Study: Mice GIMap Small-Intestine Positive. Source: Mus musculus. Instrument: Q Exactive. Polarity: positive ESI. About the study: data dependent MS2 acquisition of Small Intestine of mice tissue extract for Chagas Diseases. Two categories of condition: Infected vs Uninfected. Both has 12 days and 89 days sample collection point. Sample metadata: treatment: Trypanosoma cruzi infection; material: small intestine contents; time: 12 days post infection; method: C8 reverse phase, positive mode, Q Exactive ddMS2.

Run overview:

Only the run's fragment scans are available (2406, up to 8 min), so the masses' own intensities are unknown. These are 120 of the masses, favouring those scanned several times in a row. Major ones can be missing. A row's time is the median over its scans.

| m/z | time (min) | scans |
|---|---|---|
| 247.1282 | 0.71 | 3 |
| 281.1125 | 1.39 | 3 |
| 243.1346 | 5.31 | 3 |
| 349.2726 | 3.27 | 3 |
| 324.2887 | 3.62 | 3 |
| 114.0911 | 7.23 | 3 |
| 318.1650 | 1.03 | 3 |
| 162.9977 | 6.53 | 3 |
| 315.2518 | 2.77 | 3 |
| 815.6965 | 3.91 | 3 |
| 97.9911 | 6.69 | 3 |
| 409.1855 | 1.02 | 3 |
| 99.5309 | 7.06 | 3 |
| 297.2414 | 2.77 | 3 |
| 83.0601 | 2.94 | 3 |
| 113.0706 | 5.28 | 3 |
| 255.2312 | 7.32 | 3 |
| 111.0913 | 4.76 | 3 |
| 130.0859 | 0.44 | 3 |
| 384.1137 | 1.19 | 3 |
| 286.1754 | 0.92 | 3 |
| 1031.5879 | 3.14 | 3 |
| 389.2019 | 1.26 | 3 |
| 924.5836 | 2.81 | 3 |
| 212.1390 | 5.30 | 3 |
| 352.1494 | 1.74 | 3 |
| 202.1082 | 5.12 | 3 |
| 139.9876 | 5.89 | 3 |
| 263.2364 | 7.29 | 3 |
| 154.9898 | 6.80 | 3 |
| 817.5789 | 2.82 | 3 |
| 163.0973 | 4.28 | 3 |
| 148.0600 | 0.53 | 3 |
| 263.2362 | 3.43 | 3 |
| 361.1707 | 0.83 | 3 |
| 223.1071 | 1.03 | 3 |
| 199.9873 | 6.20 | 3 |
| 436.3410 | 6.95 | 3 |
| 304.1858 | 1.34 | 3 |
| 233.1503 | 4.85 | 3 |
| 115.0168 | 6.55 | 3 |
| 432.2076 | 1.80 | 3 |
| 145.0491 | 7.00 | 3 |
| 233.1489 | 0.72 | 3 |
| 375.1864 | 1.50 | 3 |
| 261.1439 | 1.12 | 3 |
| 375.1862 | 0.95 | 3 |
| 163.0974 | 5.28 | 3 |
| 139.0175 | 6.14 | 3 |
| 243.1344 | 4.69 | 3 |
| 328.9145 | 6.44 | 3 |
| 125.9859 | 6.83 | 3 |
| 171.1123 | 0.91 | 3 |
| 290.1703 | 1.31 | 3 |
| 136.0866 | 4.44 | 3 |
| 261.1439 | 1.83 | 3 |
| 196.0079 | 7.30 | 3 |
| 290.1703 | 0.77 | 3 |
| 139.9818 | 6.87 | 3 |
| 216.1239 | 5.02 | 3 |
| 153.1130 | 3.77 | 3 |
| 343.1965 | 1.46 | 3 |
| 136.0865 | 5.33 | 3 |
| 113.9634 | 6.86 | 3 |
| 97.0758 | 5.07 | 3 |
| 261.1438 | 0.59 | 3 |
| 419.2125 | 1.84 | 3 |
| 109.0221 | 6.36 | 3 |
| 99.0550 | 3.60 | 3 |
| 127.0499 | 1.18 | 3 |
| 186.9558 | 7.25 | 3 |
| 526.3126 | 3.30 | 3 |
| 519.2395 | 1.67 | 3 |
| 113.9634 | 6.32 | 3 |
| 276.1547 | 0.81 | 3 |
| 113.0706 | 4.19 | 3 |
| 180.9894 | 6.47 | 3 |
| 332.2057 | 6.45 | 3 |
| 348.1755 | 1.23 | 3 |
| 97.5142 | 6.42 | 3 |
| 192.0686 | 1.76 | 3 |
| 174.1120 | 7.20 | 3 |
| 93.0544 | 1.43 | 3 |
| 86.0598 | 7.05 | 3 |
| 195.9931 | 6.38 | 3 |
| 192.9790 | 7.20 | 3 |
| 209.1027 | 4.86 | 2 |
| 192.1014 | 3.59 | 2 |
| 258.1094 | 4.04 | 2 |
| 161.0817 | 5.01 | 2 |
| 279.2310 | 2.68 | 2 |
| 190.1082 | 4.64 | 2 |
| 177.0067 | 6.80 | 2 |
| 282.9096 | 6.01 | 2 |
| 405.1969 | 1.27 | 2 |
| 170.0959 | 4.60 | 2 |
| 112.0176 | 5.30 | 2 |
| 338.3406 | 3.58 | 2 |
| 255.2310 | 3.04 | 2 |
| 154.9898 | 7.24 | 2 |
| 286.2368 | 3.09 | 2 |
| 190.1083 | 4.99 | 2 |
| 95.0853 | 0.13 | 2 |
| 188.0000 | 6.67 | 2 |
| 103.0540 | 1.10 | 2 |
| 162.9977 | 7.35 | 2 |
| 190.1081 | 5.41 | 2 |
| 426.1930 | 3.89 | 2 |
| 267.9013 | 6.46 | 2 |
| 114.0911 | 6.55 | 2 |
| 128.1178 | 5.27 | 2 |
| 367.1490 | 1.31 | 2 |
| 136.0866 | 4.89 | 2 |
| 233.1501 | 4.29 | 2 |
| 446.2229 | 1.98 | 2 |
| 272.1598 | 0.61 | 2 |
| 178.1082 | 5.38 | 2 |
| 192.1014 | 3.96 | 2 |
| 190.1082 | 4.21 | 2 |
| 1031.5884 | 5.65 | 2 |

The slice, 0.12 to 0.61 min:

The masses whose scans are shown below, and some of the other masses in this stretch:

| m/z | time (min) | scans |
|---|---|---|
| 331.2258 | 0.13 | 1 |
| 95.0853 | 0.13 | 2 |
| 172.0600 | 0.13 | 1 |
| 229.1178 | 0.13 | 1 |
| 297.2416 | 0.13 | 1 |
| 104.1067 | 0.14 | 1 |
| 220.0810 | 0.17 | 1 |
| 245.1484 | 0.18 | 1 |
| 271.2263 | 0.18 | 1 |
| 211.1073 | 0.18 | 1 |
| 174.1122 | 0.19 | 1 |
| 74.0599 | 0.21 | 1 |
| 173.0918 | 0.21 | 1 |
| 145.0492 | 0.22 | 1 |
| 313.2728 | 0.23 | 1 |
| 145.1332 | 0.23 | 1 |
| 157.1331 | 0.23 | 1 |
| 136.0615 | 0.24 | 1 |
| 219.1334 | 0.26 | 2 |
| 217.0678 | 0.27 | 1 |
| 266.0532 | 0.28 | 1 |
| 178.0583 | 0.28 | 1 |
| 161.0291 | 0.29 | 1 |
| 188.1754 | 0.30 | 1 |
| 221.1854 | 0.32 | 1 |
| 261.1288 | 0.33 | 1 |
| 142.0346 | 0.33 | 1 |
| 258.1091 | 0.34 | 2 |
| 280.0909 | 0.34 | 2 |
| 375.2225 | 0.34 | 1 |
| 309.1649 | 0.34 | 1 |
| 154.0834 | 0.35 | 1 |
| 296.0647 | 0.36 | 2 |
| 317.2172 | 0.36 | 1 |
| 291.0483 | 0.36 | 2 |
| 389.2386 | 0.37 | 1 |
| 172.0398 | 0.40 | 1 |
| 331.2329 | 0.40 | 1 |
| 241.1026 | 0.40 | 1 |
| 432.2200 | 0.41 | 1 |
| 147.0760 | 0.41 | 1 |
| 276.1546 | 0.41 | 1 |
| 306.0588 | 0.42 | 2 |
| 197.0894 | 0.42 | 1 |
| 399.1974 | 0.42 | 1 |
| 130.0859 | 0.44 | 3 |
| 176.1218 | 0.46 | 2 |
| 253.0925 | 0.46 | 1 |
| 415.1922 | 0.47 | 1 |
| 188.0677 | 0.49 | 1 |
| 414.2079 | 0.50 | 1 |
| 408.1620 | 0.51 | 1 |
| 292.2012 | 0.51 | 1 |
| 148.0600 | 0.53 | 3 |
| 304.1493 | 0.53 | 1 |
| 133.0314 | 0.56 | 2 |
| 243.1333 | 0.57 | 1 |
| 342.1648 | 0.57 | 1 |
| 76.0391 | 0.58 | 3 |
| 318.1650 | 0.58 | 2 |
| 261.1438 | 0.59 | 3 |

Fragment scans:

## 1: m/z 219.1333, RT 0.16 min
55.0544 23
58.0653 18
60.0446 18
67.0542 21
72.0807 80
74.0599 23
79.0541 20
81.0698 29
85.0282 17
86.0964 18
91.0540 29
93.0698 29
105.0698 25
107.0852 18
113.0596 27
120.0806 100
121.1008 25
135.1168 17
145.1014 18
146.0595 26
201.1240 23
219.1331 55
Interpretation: C9H19N2O4+; most likely C9H18N2O4 as [M+H]+. No structure assigned. Class: Carboxylic acids and derivatives.
Peak formulas, by exact mass: m/z 219.1331 C9H19N2O4+ (precursor); m/z 120.0806 C8H10N+; m/z 113.0596 C6H9O2+; m/z 107.0852 C8H11+; m/z 105.0698 C8H9+; m/z 93.0698 C7H9+; m/z 91.0540 C7H7+; m/z 86.0964 C5H12N+; m/z 85.0282 C4H5O2+; m/z 81.0698 C6H9+; m/z 79.0541 C6H7+; m/z 74.0599 C3H8NO+; m/z 72.0807 C4H10N+; m/z 67.0542 C5H7+; m/z 60.0446 C2H6NO+; m/z 58.0653 C3H8N+; m/z 55.0544 C4H7+

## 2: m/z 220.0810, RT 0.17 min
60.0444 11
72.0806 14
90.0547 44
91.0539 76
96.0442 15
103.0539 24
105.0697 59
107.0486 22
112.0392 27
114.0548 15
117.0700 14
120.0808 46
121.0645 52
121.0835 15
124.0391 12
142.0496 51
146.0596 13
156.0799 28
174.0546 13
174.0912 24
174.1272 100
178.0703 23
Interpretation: C8H14NO6+; most likely C8H13NO6 as [M+H]+. No structure assigned.

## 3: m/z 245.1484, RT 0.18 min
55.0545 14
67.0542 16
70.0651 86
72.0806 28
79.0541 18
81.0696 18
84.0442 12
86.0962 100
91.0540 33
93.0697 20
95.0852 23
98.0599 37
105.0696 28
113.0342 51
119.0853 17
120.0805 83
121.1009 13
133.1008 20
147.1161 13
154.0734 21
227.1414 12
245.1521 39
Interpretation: Ion formula probably C11H21N2O4+. A better scan would help confirm this.
Peak formulas, by exact mass: m/z 154.0734 C7H10N2O2+•; m/z 133.1008 C10H13+; m/z 121.1009 C9H13+; m/z 120.0805 C8H10N+; m/z 119.0853 C9H11+; m/z 113.0342 C4H5N2O2+; m/z 105.0696 C8H9+; m/z 98.0599 C5H8NO+; m/z 95.0852 C7H11+; m/z 93.0697 C7H9+; m/z 91.0540 C7H7+; m/z 86.0962 C5H12N+; m/z 84.0442 C4H6NO+; m/z 81.0696 C6H9+; m/z 79.0541 C6H7+; m/z 72.0806 C4H10N+; m/z 70.0651 C4H8N+; m/z 67.0542 C5H7+; m/z 55.0545 C4H7+

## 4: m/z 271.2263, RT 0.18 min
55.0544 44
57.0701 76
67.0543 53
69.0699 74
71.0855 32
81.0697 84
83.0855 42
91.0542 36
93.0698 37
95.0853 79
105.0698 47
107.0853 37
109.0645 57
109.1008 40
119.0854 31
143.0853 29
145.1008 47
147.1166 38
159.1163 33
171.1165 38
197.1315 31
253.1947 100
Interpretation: By mass alone: 109.1008 C8H13+, 95.0853 C7H11+, 83.0855 C6H11+, 81.0697 C6H9+, 71.0855 C5H11+, 69.0699 C5H9+, 67.0543 C5H7+, 57.0701 C4H9+, 55.0544 C4H7+.

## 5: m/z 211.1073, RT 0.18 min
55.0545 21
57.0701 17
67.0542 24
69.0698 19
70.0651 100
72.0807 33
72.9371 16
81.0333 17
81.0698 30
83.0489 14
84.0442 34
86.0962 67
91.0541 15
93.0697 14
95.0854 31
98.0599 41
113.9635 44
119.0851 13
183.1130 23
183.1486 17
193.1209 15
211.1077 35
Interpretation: Ion formula probably C10H15N2O3+.
Candidates for C10H14N2O3 [M+H]+, with the chance of each: Aprobarbital, C=CCC1(C(C)C)C(=O)NC(=O)NC1=O: 0.28; something else: 0.72
Peak formulas, by exact mass: m/z 211.1077 C10H15N2O3+ (precursor); m/z 183.1130 C9H15N2O2+; m/z 119.0851 C9H11+; m/z 98.0599 C5H8NO+; m/z 95.0854 C7H11+; m/z 93.0697 C7H9+; m/z 91.0541 C7H7+; m/z 86.0962 C5H12N+; m/z 84.0442 C4H6NO+; m/z 83.0489 C5H7O+; m/z 81.0698 C6H9+; m/z 81.0333 C5H5O+; m/z 72.0807 C4H10N+; m/z 70.0651 C4H8N+; m/z 69.0698 C5H9+; m/z 67.0542 C5H7+; m/z 57.0701 C4H9+; m/z 55.0545 C4H7+

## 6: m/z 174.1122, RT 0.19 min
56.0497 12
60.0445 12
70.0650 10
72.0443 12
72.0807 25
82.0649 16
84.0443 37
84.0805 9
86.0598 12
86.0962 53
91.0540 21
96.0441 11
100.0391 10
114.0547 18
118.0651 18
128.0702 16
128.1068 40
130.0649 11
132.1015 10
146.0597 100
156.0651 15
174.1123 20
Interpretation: C8H16NO3+; most likely C8H15NO3 as [M+H]+. No structure assigned.
Candidates for C8H15NO3 [M+H]+, with the chance of each: N-acetyl-l-leucine, CC(=O)NC(CC(C)C)C(=O)O: 0.35; N-Acetyl-allo-isoleucine, CCC(C)C(NC(C)=O)C(=O)O: 0.07; N-acetyl-d-norleucine, CCCCC(NC(C)=O)C(=O)O: 0.04; something else: 0.54
Peak formulas, by exact mass: m/z 174.1123 C8H16NO3+ (precursor); m/z 132.1015 C6H14NO2+; m/z 128.1068 C7H14NO+; m/z 128.0702 C6H10NO2+; m/z 114.0547 C5H8NO2+; m/z 100.0391 C4H6NO2+; m/z 96.0441 C5H6NO+; m/z 91.0540 C7H7+; m/z 86.0962 C5H12N+; m/z 86.0598 C4H8NO+; m/z 84.0805 C5H10N+; m/z 84.0443 C4H6NO+; m/z 82.0649 C5H8N+; m/z 72.0807 C4H10N+; m/z 72.0443 C3H6NO+; m/z 70.0650 C4H8N+; m/z 60.0445 C2H6NO+; m/z 56.0497 C3H6N+

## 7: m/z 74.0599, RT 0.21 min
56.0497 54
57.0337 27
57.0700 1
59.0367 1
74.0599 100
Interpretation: C3H8NO+; most likely C3H7NO as [M+H]+. No structure assigned.
Candidates for C3H7NO [M+H]+, with the chance of each: Aminoacetone, CC(=O)CN: 0.32; something else: 0.68
Peak formulas, by exact mass: m/z 74.0599 C3H8NO+ (precursor); m/z 57.0337 C3H5O+; m/z 56.0497 C3H6N+

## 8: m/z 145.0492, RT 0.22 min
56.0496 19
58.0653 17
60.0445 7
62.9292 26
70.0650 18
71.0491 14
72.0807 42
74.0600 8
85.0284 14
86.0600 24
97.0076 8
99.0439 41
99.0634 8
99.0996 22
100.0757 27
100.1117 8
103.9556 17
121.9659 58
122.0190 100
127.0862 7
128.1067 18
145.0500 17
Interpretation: Precursor loses CH2O2 to 99.0439, C2H4O2 to 85.0284, C2H2O3 to 71.0491. By mass alone: 99.0439 C5H7O2+, 85.0284 C4H5O2+, 71.0491 C4H7O+.

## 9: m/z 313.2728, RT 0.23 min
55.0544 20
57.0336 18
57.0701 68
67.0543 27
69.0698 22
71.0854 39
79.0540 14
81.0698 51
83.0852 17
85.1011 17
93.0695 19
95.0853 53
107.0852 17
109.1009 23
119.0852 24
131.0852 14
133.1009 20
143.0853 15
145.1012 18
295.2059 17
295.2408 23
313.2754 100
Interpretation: By mass alone: 109.1009 C8H13+, 107.0852 C8H11+, 95.0853 C7H11+, 93.0695 C7H9+, 85.1011 C6H13+, 83.0852 C6H11+, 81.0698 C6H9+, 79.0540 C6H7+, 71.0854 C5H11+, 69.0698 C5H9+, 67.0543 C5H7+, 57.0701 C4H9+, 57.0336 C3H5O+, 55.0544 C4H7+.

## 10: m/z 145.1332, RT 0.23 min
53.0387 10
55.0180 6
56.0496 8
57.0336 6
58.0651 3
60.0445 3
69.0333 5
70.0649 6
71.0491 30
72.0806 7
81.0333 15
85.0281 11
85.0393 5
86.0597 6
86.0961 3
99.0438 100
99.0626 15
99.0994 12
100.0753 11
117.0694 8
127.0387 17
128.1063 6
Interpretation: Composition C7H17N2O+; not identified further. A better scan would help confirm this. Some main peaks are unassigned, so the spectrum may be mixed.

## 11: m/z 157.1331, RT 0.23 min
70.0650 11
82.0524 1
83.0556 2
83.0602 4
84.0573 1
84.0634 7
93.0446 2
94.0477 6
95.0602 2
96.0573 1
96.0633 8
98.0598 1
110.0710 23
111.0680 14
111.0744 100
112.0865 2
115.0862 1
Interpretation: Ion formula probably C8H17N2O+. A better scan would help confirm this. Some main peaks are unassigned, so the spectrum may be mixed.

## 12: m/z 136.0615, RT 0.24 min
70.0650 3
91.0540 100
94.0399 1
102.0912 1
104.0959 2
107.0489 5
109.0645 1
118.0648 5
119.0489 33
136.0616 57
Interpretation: Composition C5H6N5+; not identified further. Some main peaks are unassigned, so the spectrum may be mixed.

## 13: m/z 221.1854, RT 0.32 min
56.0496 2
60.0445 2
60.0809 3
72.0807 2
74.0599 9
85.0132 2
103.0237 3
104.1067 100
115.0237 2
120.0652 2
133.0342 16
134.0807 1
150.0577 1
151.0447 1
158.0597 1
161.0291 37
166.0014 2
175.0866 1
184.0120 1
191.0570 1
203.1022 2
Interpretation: Ion formula probably C10H25N2O3+. This ion alone may not settle the call.
Peak formulas, by exact mass: m/z 104.1067 C5H14NO+; m/z 74.0599 C3H8NO+

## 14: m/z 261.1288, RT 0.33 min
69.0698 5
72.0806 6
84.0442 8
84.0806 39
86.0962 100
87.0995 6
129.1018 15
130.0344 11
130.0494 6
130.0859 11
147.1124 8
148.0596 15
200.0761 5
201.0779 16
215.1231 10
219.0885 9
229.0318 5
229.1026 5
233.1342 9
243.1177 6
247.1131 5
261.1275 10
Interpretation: Precursor loses CH2O2 to 215.1231. By mass alone: 69.0698 C5H9+.

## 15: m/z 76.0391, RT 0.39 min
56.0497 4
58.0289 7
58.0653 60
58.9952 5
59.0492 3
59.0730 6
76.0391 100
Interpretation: C2H6NO2+; most likely C2H5NO2 as [M+H]+. No structure assigned.

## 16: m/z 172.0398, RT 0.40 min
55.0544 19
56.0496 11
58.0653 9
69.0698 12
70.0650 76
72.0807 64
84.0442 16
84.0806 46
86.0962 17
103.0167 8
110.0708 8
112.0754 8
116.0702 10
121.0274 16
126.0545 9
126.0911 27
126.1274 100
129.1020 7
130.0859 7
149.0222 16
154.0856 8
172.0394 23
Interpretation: Ion formula probably C5H11NNaO2S+.
Peak formulas, by exact mass: m/z 172.0394 C5H11NNaO2S+ (precursor); m/z 116.0702 C5H10NO2+; m/z 84.0806 C5H10N+; m/z 84.0442 C4H6NO+; m/z 72.0807 C4H10N+; m/z 70.0650 C4H8N+; m/z 69.0698 C5H9+; m/z 58.0653 C3H8N+; m/z 56.0496 C3H6N+; m/z 55.0544 C4H7+

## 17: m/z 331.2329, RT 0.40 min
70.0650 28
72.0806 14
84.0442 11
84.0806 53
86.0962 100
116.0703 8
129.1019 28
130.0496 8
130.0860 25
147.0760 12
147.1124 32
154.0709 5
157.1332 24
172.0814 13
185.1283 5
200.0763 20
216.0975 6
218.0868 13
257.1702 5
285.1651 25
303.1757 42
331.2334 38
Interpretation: Tentatively alanylisoleucyllysine, CCC(C)C(NC(=O)C(C)N)C(=O)NC(CCCCN)C(=O)O or a related isomer (C15H30N4O4, [M+H]+). Class: Polypeptides.
Candidates for C15H30N4O4 [M+H]+, with the chance of each: alanylisoleucyllysine, CCC(C)C(NC(=O)C(C)N)C(=O)NC(CCCCN)C(=O)O: 0.08; alanylleucyllysine, CC(C)CC(NC(=O)C(C)N)C(=O)NC(CCCCN)C(=O)O: 0.06; something else: 0.86
Peak formulas, by exact mass: m/z 331.2334 C15H31N4O4+ (precursor); m/z 216.0975 C8H14N3O4+; m/z 185.1283 C9H17N2O2+; m/z 157.1332 C8H17N2O+; m/z 147.1124 C6H15N2O2+; m/z 147.0760 C5H11N2O3+; m/z 130.0860 C6H12NO2+; m/z 130.0496 C5H8NO3+; m/z 129.1019 C6H13N2O+; m/z 116.0703 C5H10NO2+; m/z 86.0962 C5H12N+; m/z 84.0806 C5H10N+; m/z 84.0442 C4H6NO+; m/z 72.0806 C4H10N+; m/z 70.0650 C4H8N+

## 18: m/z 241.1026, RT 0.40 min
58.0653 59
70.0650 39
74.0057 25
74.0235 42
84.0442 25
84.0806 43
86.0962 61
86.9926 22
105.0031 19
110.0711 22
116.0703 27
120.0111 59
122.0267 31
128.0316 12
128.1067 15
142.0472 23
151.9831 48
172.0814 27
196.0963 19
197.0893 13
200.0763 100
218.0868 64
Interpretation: By mass alone: 110.0711 C5H8N3+, 74.0235 C2H4NO2+, 58.0653 C3H8N+. Possible markers: 110.0711 (histidine immonium).

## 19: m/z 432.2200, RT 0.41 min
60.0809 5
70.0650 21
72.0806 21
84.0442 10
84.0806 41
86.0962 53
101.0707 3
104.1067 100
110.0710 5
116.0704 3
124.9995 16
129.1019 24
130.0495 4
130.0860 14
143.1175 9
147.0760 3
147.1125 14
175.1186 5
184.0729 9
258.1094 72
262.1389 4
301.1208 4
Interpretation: By mass alone: 147.1125 C6H15N2O2+, 143.1175 C7H15N2O+, 130.0860 C6H12NO2+, 129.1019 C6H13N2O+, 110.0710 C5H8N3+, 104.1067 C5H14NO+, 86.0962 C5H12N+, 84.0806 C5H10N+, 84.0442 C4H6NO+, 72.0806 C4H10N+, 70.0650 C4H8N+. Possible markers: 104.1067 (choline), 84.0806 (lysine or pipecolate immonium), 70.0650 (proline immonium).

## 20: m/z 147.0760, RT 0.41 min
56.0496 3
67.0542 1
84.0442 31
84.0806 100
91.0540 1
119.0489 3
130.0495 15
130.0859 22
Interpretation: Composition C5H11N2O3+; not identified further.

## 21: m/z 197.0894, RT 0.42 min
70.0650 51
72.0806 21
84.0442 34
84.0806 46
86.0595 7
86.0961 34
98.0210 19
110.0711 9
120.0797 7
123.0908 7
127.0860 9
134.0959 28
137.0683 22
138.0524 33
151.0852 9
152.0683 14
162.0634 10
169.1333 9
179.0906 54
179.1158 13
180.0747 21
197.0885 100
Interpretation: Ion formula probably C7H14N2NaO3+.
Peak formulas, by exact mass: m/z 197.0885 C7H14N2NaO3+ (precursor); m/z 152.0683 C6H11NNaO2+; m/z 138.0524 C5H9NNaO2+; m/z 137.0683 C5H10N2NaO+; m/z 127.0860 C6H11N2O+; m/z 123.0908 C7H11N2+; m/z 98.0210 C2H5NNaO2+; m/z 86.0961 C5H12N+; m/z 86.0595 C4H8NO+; m/z 84.0806 C5H10N+; m/z 84.0442 C4H6NO+; m/z 72.0806 C4H10N+; m/z 70.0650 C4H8N+

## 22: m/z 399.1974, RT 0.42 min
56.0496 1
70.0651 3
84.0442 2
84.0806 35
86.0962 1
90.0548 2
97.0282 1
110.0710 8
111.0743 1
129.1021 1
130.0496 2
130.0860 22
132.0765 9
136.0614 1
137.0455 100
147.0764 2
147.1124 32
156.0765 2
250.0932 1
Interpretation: Formula candidates: C16H27N6O6+ 0.57. Top candidate: [M+H]+ of C16H26N6O6. If C16H27N6O6+: assigned ions: 147.1124 C6H15N2O2+, 137.0455 C5H5N4O+, 132.0765 C4H10N3O2+, 130.0860 C6H12NO2+, 110.0710 C5H8N3+, 84.0806 C5H10N+.

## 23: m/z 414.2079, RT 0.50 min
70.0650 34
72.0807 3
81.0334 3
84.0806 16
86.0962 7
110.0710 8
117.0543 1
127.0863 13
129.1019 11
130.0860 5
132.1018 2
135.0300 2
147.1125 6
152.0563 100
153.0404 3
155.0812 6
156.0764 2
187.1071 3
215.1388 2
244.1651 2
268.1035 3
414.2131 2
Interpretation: By mass alone: 155.0812 C7H11N2O2+, 147.1125 C6H15N2O2+, 129.1019 C6H13N2O+, 127.0863 C6H11N2O+, 110.0710 C5H8N3+, 86.0962 C5H12N+, 84.0806 C5H10N+, 70.0650 C4H8N+. Possible markers: 84.0806 (lysine or pipecolate immonium), 70.0650 (proline immonium).

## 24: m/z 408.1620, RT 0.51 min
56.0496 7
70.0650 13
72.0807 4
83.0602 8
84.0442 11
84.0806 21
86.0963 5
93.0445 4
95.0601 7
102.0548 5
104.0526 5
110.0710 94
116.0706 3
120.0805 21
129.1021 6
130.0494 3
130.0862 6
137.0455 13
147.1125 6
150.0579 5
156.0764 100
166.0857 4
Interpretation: By mass alone: 156.0764 C6H10N3O2+, 147.1125 C6H15N2O2+, 137.0455 C5H5N4O+, 130.0862 C6H12NO2+, 129.1021 C6H13N2O+, 120.0805 C8H10N+, 110.0710 C5H8N3+, 95.0601 C5H7N2+, 84.0806 C5H10N+, 84.0442 C4H6NO+, 83.0602 C4H7N2+, 70.0650 C4H8N+, 56.0496 C3H6N+. Possible markers: 120.0805 (phenylalanine immonium), 110.0710 (histidine immonium), 84.0806 (lysine or pipecolate immonium).

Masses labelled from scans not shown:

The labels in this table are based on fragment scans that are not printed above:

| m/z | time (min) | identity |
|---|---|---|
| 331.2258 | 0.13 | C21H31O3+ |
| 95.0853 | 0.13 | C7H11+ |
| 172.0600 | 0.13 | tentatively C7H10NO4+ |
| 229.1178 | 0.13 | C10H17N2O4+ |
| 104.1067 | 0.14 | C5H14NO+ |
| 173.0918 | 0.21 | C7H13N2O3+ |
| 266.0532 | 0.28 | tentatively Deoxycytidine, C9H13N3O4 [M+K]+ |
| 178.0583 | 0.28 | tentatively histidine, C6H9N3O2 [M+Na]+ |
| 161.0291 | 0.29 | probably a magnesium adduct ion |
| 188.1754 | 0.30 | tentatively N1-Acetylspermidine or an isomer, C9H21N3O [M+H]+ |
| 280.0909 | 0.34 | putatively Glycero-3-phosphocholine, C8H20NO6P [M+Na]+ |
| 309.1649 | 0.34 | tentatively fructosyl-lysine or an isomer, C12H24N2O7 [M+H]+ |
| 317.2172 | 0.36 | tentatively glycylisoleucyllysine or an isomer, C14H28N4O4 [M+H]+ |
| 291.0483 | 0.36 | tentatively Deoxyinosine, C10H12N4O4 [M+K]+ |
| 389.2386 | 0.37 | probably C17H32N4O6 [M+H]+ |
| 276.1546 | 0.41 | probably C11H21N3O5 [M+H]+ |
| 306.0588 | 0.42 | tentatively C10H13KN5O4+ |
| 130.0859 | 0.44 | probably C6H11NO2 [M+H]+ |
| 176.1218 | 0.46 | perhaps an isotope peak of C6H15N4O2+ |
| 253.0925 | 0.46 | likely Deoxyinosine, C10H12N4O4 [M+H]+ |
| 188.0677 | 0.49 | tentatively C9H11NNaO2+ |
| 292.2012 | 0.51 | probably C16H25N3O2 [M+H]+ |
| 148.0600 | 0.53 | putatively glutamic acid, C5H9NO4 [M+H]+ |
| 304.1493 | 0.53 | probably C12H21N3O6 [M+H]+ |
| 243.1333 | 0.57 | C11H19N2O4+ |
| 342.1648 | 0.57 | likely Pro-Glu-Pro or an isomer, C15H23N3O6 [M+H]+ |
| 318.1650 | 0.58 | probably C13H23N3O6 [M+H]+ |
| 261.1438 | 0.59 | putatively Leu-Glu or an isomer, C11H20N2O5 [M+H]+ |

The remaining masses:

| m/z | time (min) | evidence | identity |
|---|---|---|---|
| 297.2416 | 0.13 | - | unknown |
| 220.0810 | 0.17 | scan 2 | probably C8H13NO6 [M+H]+ |
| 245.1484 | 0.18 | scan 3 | tentatively C11H21N2O4+ |
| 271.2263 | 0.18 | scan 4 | unknown |
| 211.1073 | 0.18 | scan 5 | tentatively C10H15N2O3+ |
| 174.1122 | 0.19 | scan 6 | probably C8H15NO3 [M+H]+ |
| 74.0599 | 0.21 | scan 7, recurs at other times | probably C3H7NO [M+H]+ (perhaps background, or a peak's tail) |
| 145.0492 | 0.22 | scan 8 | unknown |
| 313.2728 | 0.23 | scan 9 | unknown |
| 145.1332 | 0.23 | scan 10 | probably C7H17N2O+ (the spectrum may be mixed) |
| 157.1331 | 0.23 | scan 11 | tentatively C8H17N2O+ (the spectrum may be mixed) |
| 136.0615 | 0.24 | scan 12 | probably C5H6N5+ (the spectrum may be mixed) |
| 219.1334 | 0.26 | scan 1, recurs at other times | probably C9H18N2O4 [M+H]+ (perhaps background, or a peak's tail) |
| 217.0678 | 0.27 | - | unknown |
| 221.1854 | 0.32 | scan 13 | tentatively C10H25N2O3+ |
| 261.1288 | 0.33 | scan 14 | unknown |
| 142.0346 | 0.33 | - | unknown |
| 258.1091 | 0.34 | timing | probably [M+H]+ of the molecule that gives 280.0909 (putatively Glycero-3-phosphocholine) |
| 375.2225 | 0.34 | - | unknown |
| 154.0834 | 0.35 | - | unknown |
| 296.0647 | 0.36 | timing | probably [M+K]+ of the molecule that gives 280.0909 (putatively Glycero-3-phosphocholine) |
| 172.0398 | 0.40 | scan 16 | tentatively C5H11NNaO2S+ |
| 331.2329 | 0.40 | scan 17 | tentatively alanylisoleucyllysine or an isomer, C15H30N4O4 [M+H]+ |
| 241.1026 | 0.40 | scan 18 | unknown |
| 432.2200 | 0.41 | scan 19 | unknown |
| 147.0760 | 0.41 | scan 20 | probably C5H11N2O3+ |
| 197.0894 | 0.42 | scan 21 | tentatively C7H14N2NaO3+ |
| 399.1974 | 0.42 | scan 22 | unknown |
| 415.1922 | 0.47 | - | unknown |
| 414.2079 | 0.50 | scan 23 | unknown |
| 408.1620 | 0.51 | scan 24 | unknown |
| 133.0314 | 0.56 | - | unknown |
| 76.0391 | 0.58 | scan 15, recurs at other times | probably C2H5NO2 [M+H]+ (perhaps background, or a peak's tail) |

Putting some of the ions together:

- At 0.34 min, 3 masses probably come from one molecule, putatively Glycero-3-phosphocholine (C8H20NO6P): 280.0909 [M+Na]+, 258.1091 [M+H]+ and 296.0647 [M+K]+.